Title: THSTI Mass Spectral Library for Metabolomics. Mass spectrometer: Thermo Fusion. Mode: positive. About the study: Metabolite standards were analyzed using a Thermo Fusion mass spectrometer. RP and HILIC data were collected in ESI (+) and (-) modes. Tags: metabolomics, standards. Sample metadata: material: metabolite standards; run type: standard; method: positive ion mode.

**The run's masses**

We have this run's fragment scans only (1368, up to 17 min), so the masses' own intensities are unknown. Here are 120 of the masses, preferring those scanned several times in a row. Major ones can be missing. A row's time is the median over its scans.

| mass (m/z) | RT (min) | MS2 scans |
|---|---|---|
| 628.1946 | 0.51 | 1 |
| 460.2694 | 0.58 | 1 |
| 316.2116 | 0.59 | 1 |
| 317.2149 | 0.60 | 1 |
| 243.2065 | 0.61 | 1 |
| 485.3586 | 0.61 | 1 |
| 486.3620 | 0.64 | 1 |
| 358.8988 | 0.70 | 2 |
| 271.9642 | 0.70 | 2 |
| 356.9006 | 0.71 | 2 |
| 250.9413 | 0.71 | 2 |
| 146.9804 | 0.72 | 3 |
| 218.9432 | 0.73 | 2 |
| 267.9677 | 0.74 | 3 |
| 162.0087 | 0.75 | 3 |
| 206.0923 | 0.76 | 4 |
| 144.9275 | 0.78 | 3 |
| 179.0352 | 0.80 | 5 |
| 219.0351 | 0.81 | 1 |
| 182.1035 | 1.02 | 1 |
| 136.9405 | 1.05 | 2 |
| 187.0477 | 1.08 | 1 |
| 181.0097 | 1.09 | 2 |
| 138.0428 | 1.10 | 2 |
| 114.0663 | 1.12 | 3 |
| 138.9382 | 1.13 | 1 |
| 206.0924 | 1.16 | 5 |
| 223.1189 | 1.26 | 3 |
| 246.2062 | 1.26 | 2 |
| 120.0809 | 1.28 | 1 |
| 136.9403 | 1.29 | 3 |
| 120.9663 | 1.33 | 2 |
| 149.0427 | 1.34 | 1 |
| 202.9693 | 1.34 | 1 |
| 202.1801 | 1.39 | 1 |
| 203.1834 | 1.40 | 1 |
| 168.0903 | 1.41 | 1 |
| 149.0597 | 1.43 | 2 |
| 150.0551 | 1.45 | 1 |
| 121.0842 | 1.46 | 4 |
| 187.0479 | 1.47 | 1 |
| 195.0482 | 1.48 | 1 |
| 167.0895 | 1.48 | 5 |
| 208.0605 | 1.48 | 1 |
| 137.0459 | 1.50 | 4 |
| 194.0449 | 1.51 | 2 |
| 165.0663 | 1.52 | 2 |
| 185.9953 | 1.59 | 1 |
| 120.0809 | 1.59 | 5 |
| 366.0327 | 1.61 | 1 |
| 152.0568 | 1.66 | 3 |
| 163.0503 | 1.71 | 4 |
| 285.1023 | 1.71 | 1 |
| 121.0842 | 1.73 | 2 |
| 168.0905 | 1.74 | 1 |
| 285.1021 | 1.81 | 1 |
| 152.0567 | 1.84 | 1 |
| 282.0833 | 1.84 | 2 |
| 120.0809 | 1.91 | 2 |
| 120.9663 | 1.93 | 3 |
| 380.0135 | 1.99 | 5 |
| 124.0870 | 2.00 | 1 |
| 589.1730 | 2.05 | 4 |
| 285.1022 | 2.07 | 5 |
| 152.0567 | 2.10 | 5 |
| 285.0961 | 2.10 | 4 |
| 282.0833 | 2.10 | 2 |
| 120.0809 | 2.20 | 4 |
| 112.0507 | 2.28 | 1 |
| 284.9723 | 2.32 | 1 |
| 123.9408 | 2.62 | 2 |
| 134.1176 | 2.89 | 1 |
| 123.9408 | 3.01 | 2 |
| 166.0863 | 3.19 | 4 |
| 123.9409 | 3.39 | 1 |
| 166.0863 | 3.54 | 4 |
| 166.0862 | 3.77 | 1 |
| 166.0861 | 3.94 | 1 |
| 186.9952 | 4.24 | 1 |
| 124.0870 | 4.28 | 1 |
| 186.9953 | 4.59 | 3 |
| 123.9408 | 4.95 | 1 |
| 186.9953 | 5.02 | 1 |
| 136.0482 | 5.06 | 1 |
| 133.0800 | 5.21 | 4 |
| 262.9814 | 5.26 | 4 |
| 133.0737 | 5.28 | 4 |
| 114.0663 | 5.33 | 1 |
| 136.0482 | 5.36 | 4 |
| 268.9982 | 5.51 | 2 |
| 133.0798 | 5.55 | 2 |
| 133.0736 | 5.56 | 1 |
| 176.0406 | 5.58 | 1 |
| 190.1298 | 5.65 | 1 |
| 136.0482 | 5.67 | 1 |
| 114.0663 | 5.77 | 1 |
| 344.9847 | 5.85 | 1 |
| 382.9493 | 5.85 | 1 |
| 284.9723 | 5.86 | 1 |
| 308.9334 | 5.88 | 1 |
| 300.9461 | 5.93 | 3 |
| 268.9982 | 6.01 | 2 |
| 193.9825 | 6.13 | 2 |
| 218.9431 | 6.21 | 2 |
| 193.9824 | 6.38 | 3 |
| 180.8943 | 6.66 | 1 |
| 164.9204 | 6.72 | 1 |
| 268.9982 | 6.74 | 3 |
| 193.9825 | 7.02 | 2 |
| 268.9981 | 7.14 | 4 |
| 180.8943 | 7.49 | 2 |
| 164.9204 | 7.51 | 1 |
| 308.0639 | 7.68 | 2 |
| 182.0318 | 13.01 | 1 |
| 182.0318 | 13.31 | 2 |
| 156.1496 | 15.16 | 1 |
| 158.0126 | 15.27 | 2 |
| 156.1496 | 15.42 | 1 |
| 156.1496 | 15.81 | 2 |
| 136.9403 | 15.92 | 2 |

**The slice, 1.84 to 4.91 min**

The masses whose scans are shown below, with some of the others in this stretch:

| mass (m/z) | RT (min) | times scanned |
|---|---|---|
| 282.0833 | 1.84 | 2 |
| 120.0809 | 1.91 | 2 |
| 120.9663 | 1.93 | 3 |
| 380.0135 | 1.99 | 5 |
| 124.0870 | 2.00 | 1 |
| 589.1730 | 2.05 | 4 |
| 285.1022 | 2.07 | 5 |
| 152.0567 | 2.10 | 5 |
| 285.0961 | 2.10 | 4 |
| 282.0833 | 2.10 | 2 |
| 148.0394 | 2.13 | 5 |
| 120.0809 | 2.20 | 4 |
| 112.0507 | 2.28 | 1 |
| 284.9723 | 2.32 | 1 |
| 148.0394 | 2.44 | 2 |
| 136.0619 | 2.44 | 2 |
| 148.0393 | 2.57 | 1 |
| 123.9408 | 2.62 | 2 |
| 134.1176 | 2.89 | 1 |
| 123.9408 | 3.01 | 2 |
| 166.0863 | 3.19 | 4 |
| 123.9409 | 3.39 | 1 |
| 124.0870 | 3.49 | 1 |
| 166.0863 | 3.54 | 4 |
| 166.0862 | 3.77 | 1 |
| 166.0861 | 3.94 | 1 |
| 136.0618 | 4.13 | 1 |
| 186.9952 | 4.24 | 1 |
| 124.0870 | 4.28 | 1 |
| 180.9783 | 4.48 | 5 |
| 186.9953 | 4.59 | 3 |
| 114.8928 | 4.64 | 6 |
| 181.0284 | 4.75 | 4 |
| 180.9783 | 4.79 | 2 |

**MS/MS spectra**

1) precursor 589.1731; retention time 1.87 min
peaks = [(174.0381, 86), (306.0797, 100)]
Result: Ion formula probably C20H26N10NaO10+. Estimated probability 0.81.

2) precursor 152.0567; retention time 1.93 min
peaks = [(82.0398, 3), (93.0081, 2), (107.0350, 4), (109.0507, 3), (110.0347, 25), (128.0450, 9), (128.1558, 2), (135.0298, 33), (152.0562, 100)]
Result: Assigned product ions: 135.0298 C5H3N4O+, 110.0347 C4H4N3O+, 109.0507 C4H5N4+, 107.0350 C4H3N4+, 93.0081 C4HN2O+, 82.0398 C3H4N3+. The ion is C5H6N5O+. Estimated probability 1.00. Class: Imidazopyrimidines.

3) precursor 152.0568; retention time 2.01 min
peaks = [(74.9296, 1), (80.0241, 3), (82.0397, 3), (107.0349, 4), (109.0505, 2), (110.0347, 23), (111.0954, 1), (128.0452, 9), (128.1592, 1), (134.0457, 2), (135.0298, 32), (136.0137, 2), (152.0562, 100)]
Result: Losses: H3N (ammonia) to 135.0298. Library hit: guanine; C5H5N5O; [M+H]+; Nc1nc(=O)c2[nH]cnc2[nH]1. Belongs to Organoheterocyclic compounds > Imidazopyrimidines.

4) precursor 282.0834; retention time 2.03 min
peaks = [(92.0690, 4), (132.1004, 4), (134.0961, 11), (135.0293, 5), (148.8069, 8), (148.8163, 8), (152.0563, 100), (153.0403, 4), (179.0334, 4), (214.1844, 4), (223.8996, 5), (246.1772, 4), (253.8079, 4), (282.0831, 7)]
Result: The ion is C10H12N5O5+. Estimated probability 0.97.
Structure candidates for C10H11N5O5 [M+H]+, most likely first: 7% Nc1nc2c(ncn2C(C=O)OC(C=O)CO)c(=O)[nH]1 | 4% Nc1nc2c(ncn2C2OC(C=O)C(O)C2O)c(=O)[nH]1 | 89% something else

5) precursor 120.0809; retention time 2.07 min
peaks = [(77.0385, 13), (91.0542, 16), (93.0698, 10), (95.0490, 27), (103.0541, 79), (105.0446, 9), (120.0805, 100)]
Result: Fragments: 103.0541 C8H7+, 93.0698 C7H9+, 91.0542 C7H7+, 77.0385 C6H5+. The ion is C8H10N+. Estimated probability 1.00.

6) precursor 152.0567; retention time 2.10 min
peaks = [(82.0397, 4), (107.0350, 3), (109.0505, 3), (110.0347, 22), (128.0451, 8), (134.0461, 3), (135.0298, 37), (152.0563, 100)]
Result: Peaks explained: 135.0298 C5H3N4O+, 110.0347 C4H4N3O+. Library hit: guanine; C5H5N5O; [M+H]+; Nc1nc(=O)c2[nH]cnc2[nH]1. Compound class: Imidazopyrimidines.

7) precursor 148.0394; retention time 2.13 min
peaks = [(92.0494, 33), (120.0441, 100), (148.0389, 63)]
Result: Ion C8H6NO2+, likely [M+H]+ of C8H5NO2; structure open. Estimated probability 0.98.
Structure candidates for C8H5NO2 [M+H]+, most likely first: 32% Indole-5,6-quinone, O=C1C=c2cc[nH]c2=CC1=O | 5% Isatin, O=C1C(O)=Nc2ccccc21 | 63% something else

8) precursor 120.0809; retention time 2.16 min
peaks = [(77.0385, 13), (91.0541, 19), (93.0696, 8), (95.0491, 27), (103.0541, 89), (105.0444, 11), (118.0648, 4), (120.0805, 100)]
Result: Fragments: 103.0541 C8H7+, 93.0696 C7H9+, 91.0541 C7H7+, 77.0385 C6H5+. The ion is C8H10N+. Estimated probability 1.00.

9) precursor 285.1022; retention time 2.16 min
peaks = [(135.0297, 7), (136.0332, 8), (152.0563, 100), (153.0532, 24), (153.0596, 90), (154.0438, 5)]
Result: Losses from the precursor: C5H8O4 to 153.0596. Fragments with one fitting formula: 135.0297 C5H3N4O+.

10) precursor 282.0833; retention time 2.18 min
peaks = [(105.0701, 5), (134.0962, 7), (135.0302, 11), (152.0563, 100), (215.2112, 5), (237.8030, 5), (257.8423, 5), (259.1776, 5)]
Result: Ion C10H12N5O5+, likely [M+H]+ of C10H11N5O5; structure open. Estimated probability 0.70.
Structure candidates for C10H11N5O5 [M+H]+, most likely first: 7% Nc1nc2c(ncn2C(C=O)OC(C=O)CO)c(=O)[nH]1 | 4% Nc1nc2c(ncn2C2OC(C=O)C(O)C2O)c(=O)[nH]1 | 89% something else

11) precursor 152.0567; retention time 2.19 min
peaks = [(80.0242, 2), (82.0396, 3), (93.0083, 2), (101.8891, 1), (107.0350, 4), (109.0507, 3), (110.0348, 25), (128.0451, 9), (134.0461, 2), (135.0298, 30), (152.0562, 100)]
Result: Peaks explained: 135.0298 C5H3N4O+, 110.0348 C4H4N3O+. Neutral formula C5H5N5O ([M+H]+); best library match guanine, SMILES O=c1nc(N)[nH]c2nc[nH]c12. Belongs to Organoheterocyclic compounds > Imidazopyrimidines.

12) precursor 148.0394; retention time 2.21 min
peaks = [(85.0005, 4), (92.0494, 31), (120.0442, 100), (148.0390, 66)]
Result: The ion is C8H6NO2+. Estimated probability 1.00.

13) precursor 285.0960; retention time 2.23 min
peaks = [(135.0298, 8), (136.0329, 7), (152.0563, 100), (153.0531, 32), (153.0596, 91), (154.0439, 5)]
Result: Losses from the precursor: C5H8O4 to 153.0531. Fragments with one fitting formula: 135.0298 C5H3N4O+.

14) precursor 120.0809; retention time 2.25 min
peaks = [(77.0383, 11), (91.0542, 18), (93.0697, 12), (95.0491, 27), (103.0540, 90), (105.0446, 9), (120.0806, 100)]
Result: The ion is C8H10N+. Estimated probability 1.00.

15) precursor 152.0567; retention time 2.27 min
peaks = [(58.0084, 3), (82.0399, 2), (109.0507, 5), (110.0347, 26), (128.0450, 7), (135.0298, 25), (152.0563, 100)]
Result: Assigned ions: 135.0298 C5H3N4O+, 110.0347 C4H4N3O+, 109.0507 C4H5N4+, 82.0399 C3H4N3+. The ion is C5H6N5O+. Estimated probability 1.00. Class: Imidazopyrimidines.

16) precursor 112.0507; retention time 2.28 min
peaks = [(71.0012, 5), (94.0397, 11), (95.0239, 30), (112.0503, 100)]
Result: Ion C4H6N3O+, likely [M+H]+ of C4H5N3O; structure open. Estimated probability 0.98.
Structure candidates for C4H5N3O [M+H]+, most likely first: 42% Cytosine, N=c1ccnc(O)[nH]1 | 4% 1H-pyrazole-3-carboxamide, NC(=O)c1cc[nH]n1 | 3% Isocytosine, Nc1nc(=O)cc[nH]1 | 51% something else

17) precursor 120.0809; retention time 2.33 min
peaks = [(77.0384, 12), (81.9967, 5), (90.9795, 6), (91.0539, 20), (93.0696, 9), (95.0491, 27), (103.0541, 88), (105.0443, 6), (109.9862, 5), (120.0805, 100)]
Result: The ion is C8H10N+. Estimated probability 1.00.

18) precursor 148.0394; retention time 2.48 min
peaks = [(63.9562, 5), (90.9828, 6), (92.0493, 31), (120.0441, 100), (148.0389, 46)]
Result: Ion C8H6NO2+, likely [M+H]+ of C8H5NO2; structure open. Estimated probability 0.96.
Structure candidates for C8H5NO2 [M+H]+, most likely first: 43% Isatin, O=C1C(O)=Nc2ccccc21 | 4% Indole-5,6-quinone, O=C1C=c2cc[nH]c2=CC1=O | 53% something else

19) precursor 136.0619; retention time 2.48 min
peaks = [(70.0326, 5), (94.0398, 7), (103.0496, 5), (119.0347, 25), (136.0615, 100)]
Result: Fragment formulas: 119.0347 C5H3N4+, 94.0398 C4H4N3+. The ion is C5H6N5+. Estimated probability 1.00. Class: Imidazopyrimidines.

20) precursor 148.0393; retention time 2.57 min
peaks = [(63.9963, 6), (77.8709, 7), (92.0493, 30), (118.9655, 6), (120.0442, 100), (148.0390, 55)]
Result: Ion C8H6NO2+, likely [M+H]+ of C8H5NO2; structure open. Estimated probability 0.96.
Structure candidates for C8H5NO2 [M+H]+, most likely first: 43% Isatin, O=C1C(O)=Nc2ccccc21 | 57% something else

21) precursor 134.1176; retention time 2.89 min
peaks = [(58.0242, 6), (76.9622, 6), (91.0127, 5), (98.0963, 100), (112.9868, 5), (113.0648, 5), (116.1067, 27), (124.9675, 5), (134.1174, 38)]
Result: Losses from the precursor: H2O to 116.1067, 2 H2O to 98.0963. Tentatively Diisopropanolamine, CC(O)CNCC(C)O (C6H15NO2, [M+H]+). Estimated probability 0.69.
Structure candidates for C6H15NO2 [M+H]+, most likely first: 69% Diisopropanolamine, CC(O)CNCC(C)O | 31% something else

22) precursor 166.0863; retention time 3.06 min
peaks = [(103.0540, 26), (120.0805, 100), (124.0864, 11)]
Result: Losses: CH2O2 (formic acid (or H2O + CO)) to 120.0805. Diagnostic: 120.0805 phenylalanine immonium. [M+H]+ of Phenylalanine (C9H11NO2); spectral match. OC(=O)C(N)Cc1ccccc1. (Organic acids and derivatives > Carboxylic acids and derivatives)

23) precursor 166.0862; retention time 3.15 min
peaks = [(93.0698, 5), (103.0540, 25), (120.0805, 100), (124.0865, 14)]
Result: Losses from the precursor: CH2O2 to 120.0805. Likely Phenylalanine, NC(Cc1ccccc1)C(=O)O or a close isomer (C9H11NO2, [M+H]+). Estimated probability 0.74. Class: Carboxylic acids and derivatives.
Structure candidates for C9H11NO2 [M+H]+, most likely first: 47% Phenylalanine, NC(Cc1ccccc1)C(=O)O | 53% something else

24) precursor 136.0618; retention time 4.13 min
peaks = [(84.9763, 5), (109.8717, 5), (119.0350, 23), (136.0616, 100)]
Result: The ion is C5H6N5+. Estimated probability 1.00.

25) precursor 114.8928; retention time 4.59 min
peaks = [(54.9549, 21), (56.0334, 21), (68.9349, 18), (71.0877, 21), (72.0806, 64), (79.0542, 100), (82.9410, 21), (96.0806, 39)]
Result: No confident match or formula.

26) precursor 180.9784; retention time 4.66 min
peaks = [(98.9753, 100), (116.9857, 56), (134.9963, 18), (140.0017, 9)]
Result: Reads as inorganic or metal-containing ion. Estimated probability 0.80.

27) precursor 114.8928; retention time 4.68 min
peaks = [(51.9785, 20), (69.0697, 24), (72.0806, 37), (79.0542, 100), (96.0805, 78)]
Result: No confident match or formula.

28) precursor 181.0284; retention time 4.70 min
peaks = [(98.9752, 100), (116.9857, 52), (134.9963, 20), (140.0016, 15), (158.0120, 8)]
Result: Reads as calcium adduct ion (CaC6H9N2O2+). Estimated probability 0.89.

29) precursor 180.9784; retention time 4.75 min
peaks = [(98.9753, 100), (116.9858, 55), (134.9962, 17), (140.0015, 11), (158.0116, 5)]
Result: Reads as inorganic or metal-containing ion. Estimated probability 0.80.

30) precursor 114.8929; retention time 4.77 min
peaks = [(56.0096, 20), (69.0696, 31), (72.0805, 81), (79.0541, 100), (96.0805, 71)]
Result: Not annotated.

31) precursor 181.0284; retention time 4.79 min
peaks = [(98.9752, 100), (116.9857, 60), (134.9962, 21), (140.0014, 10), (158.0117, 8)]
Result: Reads as calcium adduct ion (CaC6H9N2O2+). Estimated probability 0.89.

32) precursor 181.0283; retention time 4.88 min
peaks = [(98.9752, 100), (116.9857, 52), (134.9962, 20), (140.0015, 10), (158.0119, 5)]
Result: Reads as calcium adduct ion (CaC6H9N2O2+). Estimated probability 0.89.

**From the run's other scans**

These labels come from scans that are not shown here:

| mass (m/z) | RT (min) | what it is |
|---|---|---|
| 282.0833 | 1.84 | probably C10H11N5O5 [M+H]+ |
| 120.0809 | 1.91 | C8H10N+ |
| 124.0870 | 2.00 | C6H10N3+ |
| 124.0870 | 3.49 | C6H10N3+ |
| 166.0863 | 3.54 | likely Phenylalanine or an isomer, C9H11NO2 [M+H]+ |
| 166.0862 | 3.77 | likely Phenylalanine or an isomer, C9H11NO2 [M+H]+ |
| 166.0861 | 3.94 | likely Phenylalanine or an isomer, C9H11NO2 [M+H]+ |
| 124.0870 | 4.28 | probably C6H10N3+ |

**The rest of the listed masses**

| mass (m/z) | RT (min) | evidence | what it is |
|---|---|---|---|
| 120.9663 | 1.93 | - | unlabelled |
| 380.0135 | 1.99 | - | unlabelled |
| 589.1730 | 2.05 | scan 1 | tentatively C20H26N10NaO10+ |
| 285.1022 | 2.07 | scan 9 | unlabelled |
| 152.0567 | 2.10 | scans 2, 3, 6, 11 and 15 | putatively guanine, C5H5N5O [M+H]+ |
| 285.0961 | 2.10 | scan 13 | unlabelled |
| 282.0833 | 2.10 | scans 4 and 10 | probably C10H11N5O5 [M+H]+ |
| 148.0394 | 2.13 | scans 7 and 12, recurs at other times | probably C8H5NO2 [M+H]+ (perhaps background, or a peak's tail) |
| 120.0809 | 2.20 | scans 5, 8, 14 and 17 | C8H10N+ |
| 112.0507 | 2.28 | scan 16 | probably C4H5N3O [M+H]+ |
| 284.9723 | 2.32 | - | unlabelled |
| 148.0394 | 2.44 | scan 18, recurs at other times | probably C8H5NO2 [M+H]+ (perhaps background, or a peak's tail) |
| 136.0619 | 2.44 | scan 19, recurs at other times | C5H6N5+ (perhaps background, or a peak's tail) |
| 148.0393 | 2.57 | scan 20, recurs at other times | probably C8H5NO2 [M+H]+ (perhaps background, or a peak's tail) |
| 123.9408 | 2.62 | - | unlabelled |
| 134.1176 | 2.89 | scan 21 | tentatively Diisopropanolamine, C6H15NO2 [M+H]+, usually a lab contaminant |
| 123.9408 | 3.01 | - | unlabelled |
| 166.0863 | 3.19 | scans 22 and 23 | putatively Phenylalanine, C9H11NO2 [M+H]+ |
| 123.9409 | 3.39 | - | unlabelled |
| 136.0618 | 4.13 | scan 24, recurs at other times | C5H6N5+ (perhaps background, or a peak's tail) |
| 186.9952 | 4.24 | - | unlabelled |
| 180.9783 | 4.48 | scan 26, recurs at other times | probably an inorganic or metal-containing ion (perhaps background, or a peak's tail) |
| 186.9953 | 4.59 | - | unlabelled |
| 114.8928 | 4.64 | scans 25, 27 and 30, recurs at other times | unlabelled (perhaps background, or a peak's tail) |
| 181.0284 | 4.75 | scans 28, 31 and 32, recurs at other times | probably a calcium adduct ion (perhaps background, or a peak's tail) |
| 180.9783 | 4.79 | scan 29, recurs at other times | probably an inorganic or metal-containing ion (perhaps background, or a peak's tail) |